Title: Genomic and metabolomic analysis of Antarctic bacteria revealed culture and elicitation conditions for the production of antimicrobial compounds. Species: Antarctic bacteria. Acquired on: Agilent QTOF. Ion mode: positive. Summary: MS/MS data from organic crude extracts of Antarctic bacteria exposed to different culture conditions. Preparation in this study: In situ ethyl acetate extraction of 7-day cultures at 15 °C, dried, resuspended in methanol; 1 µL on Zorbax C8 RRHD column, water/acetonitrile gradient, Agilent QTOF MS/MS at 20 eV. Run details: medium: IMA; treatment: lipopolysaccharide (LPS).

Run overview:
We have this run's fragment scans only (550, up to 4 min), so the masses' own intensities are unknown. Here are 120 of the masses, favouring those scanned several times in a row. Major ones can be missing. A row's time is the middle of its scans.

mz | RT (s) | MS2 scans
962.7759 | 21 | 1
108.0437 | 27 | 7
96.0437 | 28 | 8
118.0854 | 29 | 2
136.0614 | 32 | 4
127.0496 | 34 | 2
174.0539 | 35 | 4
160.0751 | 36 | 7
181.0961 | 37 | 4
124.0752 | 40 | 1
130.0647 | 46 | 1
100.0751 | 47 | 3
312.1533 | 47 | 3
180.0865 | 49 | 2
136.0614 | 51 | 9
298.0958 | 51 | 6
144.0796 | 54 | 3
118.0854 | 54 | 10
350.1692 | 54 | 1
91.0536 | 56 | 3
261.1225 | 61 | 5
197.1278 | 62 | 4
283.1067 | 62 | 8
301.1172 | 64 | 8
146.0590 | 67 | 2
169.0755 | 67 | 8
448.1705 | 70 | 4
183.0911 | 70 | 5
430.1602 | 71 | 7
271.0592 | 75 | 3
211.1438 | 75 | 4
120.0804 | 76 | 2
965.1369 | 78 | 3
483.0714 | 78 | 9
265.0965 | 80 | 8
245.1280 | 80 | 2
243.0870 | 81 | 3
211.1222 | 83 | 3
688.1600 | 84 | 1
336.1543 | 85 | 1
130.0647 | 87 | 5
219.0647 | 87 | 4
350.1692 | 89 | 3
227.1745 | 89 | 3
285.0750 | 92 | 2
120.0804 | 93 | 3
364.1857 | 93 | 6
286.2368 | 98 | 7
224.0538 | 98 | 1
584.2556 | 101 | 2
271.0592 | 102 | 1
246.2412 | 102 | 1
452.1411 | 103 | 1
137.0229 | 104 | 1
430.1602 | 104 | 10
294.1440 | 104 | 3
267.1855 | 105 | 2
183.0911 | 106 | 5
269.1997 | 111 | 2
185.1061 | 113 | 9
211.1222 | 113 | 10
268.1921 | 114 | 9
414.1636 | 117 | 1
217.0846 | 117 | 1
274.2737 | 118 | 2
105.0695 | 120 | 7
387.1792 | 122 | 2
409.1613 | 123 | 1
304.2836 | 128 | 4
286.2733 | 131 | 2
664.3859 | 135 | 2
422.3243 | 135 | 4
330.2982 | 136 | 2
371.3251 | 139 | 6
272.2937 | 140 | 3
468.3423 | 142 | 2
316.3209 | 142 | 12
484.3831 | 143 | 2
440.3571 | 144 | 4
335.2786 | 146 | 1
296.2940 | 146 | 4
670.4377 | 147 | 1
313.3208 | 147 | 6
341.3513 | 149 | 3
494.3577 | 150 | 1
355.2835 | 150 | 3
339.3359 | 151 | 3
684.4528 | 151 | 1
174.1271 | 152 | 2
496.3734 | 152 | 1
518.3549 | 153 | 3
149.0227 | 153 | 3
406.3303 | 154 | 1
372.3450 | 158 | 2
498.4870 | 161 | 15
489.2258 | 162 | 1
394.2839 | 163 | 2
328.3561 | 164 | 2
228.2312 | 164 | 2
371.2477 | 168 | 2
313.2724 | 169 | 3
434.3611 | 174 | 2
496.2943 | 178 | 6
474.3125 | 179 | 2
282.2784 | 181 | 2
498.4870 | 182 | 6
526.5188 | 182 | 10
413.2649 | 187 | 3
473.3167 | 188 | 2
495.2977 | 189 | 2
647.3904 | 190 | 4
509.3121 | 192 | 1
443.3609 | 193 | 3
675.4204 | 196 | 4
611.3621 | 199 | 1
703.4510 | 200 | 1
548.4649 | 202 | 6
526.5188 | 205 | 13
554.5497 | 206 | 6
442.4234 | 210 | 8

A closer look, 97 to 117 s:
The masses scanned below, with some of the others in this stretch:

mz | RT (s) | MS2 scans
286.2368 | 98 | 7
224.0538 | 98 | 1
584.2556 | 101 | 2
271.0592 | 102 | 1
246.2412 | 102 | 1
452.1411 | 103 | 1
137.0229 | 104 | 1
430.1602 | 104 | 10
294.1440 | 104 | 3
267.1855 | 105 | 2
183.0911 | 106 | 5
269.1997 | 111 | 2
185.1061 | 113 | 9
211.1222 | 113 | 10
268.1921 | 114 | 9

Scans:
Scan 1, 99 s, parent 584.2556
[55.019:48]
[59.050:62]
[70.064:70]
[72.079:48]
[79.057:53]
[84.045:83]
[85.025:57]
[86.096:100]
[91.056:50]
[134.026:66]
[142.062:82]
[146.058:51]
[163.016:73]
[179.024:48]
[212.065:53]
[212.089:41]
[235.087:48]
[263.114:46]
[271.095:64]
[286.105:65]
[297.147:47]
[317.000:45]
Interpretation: By mass alone: 86.096 C5H12N+, 84.045 C4H6NO+, 72.079 C4H10N+, 70.064 C4H8N+, 59.050 C3H7O+, 55.019 C3H3O+. No confident formula. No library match.

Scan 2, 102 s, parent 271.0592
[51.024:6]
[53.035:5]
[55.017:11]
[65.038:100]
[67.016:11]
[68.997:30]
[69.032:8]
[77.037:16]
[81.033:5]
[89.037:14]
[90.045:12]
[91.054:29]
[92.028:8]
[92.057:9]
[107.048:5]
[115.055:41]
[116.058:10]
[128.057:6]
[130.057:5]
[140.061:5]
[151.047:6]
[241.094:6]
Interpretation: The ion is C15H11O5+.
Fragment ions: 51.024 C4H3+; 55.017 C3H3O+; 65.038 C5H5+; 67.016 C4H3O+; 68.997 C3HO2+; 69.032 C4H5O+; 77.037 C6H5+; 81.033 C5H5O+; 89.037 C7H5+; 91.054 C7H7+; 107.048 C7H7O+; 115.055 C9H7+

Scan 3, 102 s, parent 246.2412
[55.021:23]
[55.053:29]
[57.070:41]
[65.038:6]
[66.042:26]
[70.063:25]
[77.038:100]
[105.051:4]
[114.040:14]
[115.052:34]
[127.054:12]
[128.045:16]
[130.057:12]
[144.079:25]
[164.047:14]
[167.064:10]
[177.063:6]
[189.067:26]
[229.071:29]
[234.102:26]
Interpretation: Tentative composition C14H32NO2+. This scan alone may not settle the call. Much of the strong signal is not assigned to this ion.

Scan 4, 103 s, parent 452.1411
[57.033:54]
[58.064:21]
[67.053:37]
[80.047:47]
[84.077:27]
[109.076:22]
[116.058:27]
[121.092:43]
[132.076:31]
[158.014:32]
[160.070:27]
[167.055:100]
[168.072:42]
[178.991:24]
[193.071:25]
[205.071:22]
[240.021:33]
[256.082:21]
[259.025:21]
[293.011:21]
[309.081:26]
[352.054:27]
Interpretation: By mass alone: 109.076 C6H9N2+, 58.064 C3H8N+, 57.033 C3H5O+. No confident formula. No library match.

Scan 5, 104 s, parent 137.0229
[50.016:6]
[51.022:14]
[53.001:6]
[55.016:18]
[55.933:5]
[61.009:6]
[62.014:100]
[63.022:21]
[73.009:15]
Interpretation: The ion is C7H5O3+.
Fragment ions: 51.022 C4H3+; 53.001 C3HO+; 55.016 C3H3O+; 63.022 C5H3+

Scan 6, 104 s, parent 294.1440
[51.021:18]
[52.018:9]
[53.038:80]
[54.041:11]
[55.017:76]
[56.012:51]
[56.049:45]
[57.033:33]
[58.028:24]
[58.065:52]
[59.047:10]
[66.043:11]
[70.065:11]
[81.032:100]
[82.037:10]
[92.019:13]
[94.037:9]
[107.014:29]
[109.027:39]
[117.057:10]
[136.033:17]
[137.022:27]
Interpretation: By mass alone: 70.065 C4H8N+, 58.065 C3H8N+, 58.028 C2H4NO+, 57.033 C3H5O+, 56.049 C3H6N+, 56.012 C2H2NO+, 55.017 C3H3O+, 52.018 C3H2N+. Tentative formulas, best first: C14H20N3O4+ 0.45. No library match.

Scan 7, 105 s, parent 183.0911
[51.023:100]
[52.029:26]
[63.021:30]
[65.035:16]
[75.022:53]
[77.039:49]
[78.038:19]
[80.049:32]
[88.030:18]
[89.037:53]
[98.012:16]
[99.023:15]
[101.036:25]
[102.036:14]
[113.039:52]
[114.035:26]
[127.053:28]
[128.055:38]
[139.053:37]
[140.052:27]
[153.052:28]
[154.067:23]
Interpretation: Ion C12H11N2+, likely [M+H]+ of C12H10N2; structure open.
Fragment ions: 51.023 C4H3+; 63.021 C5H3+; 77.039 C6H5+; 80.049 C5H6N+; 89.037 C7H5+; 113.039 C9H5+; 127.053 C10H7+; 139.053 C11H7+
Ranked candidates for C12H10N2 [M+H]+: 5,10-dihydrophenazine, c1ccc2c(c1)Nc1ccccc1N2: 7%; 9H-carbazol-3-amine, Nc1ccc2[nH]c3ccccc3c2c1: 5%; something else: 88%

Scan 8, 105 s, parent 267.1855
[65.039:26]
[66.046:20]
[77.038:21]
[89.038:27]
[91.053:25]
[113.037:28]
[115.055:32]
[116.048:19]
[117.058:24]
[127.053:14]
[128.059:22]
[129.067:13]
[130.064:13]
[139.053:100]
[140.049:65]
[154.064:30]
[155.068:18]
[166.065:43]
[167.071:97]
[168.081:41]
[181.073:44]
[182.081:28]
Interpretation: Reads as calcium adduct ion (CaC14H29NO+).

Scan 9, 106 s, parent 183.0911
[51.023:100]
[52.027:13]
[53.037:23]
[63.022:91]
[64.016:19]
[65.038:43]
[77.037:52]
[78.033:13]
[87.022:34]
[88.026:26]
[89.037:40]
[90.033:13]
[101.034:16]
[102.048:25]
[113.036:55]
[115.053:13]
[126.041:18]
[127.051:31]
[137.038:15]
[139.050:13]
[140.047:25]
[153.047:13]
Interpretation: Ion C12H11N2+, likely [M+H]+ of C12H10N2; structure open.
Fragment ions: 51.023 C4H3+; 53.037 C4H5+; 63.022 C5H3+; 65.038 C5H5+; 77.037 C6H5+; 78.033 C5H4N+; 89.037 C7H5+; 90.033 C6H4N+; 115.053 C9H7+
Ranked candidates for C12H10N2 [M+H]+: 5,10-dihydrophenazine, c1ccc2c(c1)Nc1ccccc1N2: 20%; 9H-carbazol-3-amine, Nc1ccc2[nH]c3ccccc3c2c1: 5%; something else: 75%

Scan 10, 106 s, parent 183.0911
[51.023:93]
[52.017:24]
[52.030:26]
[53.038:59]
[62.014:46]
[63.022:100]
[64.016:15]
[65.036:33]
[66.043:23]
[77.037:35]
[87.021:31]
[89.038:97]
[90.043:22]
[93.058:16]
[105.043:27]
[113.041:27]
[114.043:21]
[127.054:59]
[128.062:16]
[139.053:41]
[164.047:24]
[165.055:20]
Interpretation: Ion C12H11N2+, likely [M+H]+ of C12H10N2; structure open.
Fragment ions: 51.023 C4H3+; 52.017 C3H2N+; 53.038 C4H5+; 63.022 C5H3+; 64.016 C4H2N+; 77.037 C6H5+; 89.038 C7H5+; 127.054 C10H7+; 139.053 C11H7+
Ranked candidates for C12H10N2 [M+H]+: 5,10-dihydrophenazine, c1ccc2c(c1)Nc1ccccc1N2: 21%; 9H-carbazol-3-amine, Nc1ccc2[nH]c3ccccc3c2c1: 7%; something else: 72%

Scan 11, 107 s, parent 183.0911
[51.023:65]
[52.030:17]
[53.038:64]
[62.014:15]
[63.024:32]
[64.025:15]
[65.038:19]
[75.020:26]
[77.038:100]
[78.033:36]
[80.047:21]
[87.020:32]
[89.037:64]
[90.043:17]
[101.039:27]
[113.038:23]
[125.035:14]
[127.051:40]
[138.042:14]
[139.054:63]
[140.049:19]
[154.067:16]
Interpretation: Ion C12H11N2+, likely [M+H]+ of C12H10N2; structure open.
Fragment ions: 51.023 C4H3+; 53.038 C4H5+; 65.038 C5H5+; 77.038 C6H5+; 78.033 C5H4N+; 89.037 C7H5+; 101.039 C8H5+; 113.038 C9H5+; 139.054 C11H7+; 140.049 C10H6N+
Ranked candidates for C12H10N2 [M+H]+: 5,10-dihydrophenazine, c1ccc2c(c1)Nc1ccccc1N2: 7%; 9H-carbazol-3-amine, Nc1ccc2[nH]c3ccccc3c2c1: 5%; something else: 88%

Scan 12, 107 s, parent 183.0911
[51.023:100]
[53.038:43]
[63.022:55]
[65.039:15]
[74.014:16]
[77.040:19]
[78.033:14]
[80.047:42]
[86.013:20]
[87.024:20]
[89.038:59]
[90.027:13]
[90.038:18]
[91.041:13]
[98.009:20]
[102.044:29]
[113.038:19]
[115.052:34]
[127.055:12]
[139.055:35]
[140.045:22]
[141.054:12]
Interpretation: Ion C12H11N2+, likely [M+H]+ of C12H10N2; structure open.
Fragment ions: 51.023 C4H3+; 53.038 C4H5+; 63.022 C5H3+; 65.039 C5H5+; 77.040 C6H5+; 78.033 C5H4N+; 89.038 C7H5+; 113.038 C9H5+; 127.055 C10H7+; 139.055 C11H7+
Ranked candidates for C12H10N2 [M+H]+: 5,10-dihydrophenazine, c1ccc2c(c1)Nc1ccccc1N2: 7%; 9H-carbazol-3-amine, Nc1ccc2[nH]c3ccccc3c2c1: 5%; something else: 88%

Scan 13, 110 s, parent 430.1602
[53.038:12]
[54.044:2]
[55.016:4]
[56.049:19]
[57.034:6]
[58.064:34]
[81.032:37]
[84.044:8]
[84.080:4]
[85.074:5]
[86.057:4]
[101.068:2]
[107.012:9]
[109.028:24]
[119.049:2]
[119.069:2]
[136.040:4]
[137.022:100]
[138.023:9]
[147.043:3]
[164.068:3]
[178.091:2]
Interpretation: By mass alone: 58.064 C3H8N+, 57.034 C3H5O+, 56.049 C3H6N+. No confident formula. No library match.

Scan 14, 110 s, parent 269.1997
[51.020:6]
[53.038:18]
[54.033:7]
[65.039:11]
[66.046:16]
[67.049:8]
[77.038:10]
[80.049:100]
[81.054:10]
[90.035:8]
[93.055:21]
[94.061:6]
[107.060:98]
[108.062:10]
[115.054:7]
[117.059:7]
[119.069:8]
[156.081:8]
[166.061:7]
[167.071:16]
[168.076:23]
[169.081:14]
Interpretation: [M+H]+ of C18H24N2, probably 6PPD, CC(C)CC(C)Nc1ccc(Nc2ccccc2)cc1. Likely class: Organonitrogen compounds.
Fragment ions: 53.038 C4H5+; 54.033 C3H4N+; 65.039 C5H5+; 77.038 C6H5+ phenyl; 80.049 C5H6N+; 107.060 C6H7N2+; 115.054 C9H7+; 156.081 C11H10N+
Ranked candidates for C18H24N2 [M+H]+: 6PPD, CC(C)CC(C)Nc1ccc(Nc2ccccc2)cc1: 87%; 4-N-hexan-2-yl-1-N-phenylbenzene-1,4-diamine, CCCCC(C)Nc1ccc(Nc2ccccc2)cc1: 4%; something else: 9%

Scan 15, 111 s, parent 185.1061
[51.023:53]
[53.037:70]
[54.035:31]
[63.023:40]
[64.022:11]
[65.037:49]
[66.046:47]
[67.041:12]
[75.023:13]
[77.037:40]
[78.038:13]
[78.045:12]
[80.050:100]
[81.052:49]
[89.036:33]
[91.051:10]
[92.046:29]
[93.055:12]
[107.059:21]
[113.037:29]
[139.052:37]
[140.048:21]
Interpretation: Ion C12H13N2+, likely [M+H]+ of C12H12N2; structure open.
Fragment ions: 51.023 C4H3+; 53.037 C4H5+; 54.035 C3H4N+; 63.023 C5H3+; 65.037 C5H5+; 77.037 C6H5+; 80.050 C5H6N+; 107.059 C6H7N2+; 113.037 C9H5+; 139.052 C11H7+; 140.048 C10H6N+

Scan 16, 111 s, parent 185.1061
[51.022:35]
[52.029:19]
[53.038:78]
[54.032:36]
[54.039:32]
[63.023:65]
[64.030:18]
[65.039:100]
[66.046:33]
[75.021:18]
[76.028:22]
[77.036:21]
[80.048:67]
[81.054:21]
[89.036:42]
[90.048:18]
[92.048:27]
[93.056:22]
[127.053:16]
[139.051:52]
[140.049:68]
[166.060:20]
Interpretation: Ion C12H13N2+, likely [M+H]+ of C12H12N2; structure open.
Fragment ions: 51.022 C4H3+; 53.038 C4H5+; 63.023 C5H3+; 65.039 C5H5+; 80.048 C5H6N+; 92.048 C6H6N+; 127.053 C10H7+; 140.049 C10H6N+

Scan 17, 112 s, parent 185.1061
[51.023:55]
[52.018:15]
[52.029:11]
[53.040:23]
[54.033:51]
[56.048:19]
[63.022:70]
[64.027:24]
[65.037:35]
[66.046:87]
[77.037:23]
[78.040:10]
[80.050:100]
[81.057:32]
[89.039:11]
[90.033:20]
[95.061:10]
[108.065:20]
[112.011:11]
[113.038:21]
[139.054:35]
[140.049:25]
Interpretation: Ion C12H13N2+, likely [M+H]+ of C12H12N2; structure open.
Fragment ions: 51.023 C4H3+; 52.018 C3H2N+; 54.033 C3H4N+; 56.048 C3H6N+; 63.022 C5H3+; 65.037 C5H5+; 77.037 C6H5+; 80.050 C5H6N+; 89.039 C7H5+; 90.033 C6H4N+; 95.061 C5H7N2+; 113.038 C9H5+; 139.054 C11H7+; 140.049 C10H6N+

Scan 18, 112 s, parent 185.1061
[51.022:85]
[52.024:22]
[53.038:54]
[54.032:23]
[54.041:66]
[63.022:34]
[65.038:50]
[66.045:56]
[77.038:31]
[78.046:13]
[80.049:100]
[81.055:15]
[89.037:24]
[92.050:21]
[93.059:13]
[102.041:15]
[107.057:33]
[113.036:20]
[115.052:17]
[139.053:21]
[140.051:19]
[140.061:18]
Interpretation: Ion C12H13N2+, likely [M+H]+ of C12H12N2; structure open.
Fragment ions: 51.022 C4H3+; 53.038 C4H5+; 54.032 C3H4N+; 63.022 C5H3+; 65.038 C5H5+; 77.038 C6H5+; 80.049 C5H6N+; 89.037 C7H5+; 92.050 C6H6N+; 139.053 C11H7+

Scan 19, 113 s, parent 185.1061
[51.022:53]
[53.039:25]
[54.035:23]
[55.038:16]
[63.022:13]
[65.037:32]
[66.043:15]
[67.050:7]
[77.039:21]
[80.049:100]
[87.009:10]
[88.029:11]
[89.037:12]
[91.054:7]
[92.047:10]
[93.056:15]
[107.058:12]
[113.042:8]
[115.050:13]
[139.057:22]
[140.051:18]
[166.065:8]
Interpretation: Ion C12H13N2+, likely [M+H]+ of C12H12N2; structure open.
Fragment ions: 51.022 C4H3+; 53.039 C4H5+; 63.022 C5H3+; 65.037 C5H5+; 77.039 C6H5+; 80.049 C5H6N+; 89.037 C7H5+; 91.054 C7H7+

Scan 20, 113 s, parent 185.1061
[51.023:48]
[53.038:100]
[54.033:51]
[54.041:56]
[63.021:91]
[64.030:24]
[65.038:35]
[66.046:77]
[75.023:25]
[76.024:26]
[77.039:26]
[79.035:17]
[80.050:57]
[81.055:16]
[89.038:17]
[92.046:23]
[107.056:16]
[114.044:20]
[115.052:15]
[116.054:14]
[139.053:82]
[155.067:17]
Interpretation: Ion C12H13N2+, likely [M+H]+ of C12H12N2; structure open.
Fragment ions: 51.023 C4H3+; 53.038 C4H5+; 54.033 C3H4N+; 63.021 C5H3+; 65.038 C5H5+; 77.039 C6H5+; 80.050 C5H6N+; 89.038 C7H5+; 139.053 C11H7+

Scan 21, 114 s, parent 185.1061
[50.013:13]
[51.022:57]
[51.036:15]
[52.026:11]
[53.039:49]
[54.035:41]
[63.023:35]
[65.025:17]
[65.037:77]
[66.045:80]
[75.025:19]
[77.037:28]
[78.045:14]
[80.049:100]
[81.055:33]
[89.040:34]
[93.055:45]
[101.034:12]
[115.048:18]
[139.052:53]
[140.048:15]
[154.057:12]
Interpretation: Ion C12H13N2+, likely [M+H]+ of C12H12N2; structure open.
Fragment ions: 51.022 C4H3+; 53.039 C4H5+; 54.035 C3H4N+; 63.023 C5H3+; 65.037 C5H5+; 77.037 C6H5+; 80.049 C5H6N+; 140.048 C10H6N+

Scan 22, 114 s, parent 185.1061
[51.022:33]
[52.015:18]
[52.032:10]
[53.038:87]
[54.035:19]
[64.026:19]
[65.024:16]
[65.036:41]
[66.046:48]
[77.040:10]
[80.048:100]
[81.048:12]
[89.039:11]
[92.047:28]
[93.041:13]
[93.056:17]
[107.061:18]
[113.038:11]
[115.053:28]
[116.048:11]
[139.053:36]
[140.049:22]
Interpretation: Ion C12H13N2+, likely [M+H]+ of C12H12N2; structure open.
Fragment ions: 51.022 C4H3+; 53.038 C4H5+; 80.048 C5H6N+; 89.039 C7H5+; 107.061 C6H7N2+; 113.038 C9H5+; 115.053 C9H7+; 116.048 C8H6N+; 139.053 C11H7+; 140.049 C10H6N+

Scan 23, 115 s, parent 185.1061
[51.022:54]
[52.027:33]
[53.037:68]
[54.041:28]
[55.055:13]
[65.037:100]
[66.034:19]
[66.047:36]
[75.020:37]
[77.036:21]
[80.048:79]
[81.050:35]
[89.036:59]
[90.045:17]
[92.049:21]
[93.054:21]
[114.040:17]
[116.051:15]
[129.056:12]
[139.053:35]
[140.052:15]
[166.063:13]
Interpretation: Ion C12H13N2+, likely [M+H]+ of C12H12N2; structure open.
Fragment ions: 51.022 C4H3+; 53.037 C4H5+; 55.055 C4H7+; 65.037 C5H5+; 66.034 C4H4N+; 80.048 C5H6N+; 92.049 C6H6N+; 139.053 C11H7+
Ranked candidates for C12H12N2 [M+H]+: N-Phenyl-1,4-benzenediamine, Nc1ccc(Nc2ccccc2)cc1: 20%; 2-N-phenylbenzene-1,2-diamine, Nc1ccccc1Nc1ccccc1: 4%; something else: 76%

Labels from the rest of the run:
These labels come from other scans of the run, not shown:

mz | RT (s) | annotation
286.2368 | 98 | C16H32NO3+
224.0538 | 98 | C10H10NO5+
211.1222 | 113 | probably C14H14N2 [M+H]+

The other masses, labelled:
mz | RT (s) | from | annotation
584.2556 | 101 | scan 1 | unknown
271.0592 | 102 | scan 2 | C15H11O5+
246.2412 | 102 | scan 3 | tentatively C14H32NO2+ (the spectrum may be mixed)
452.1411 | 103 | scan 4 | unknown
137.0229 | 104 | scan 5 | C7H5O3+
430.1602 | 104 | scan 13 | unknown
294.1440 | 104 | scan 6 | unknown
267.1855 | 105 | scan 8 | probably a calcium adduct ion
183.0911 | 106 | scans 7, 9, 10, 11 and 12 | probably C12H10N2 [M+H]+
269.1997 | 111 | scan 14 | likely 6PPD, C18H24N2 [M+H]+, usually a lab contaminant
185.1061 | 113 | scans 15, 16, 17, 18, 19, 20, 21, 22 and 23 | probably C12H12N2 [M+H]+
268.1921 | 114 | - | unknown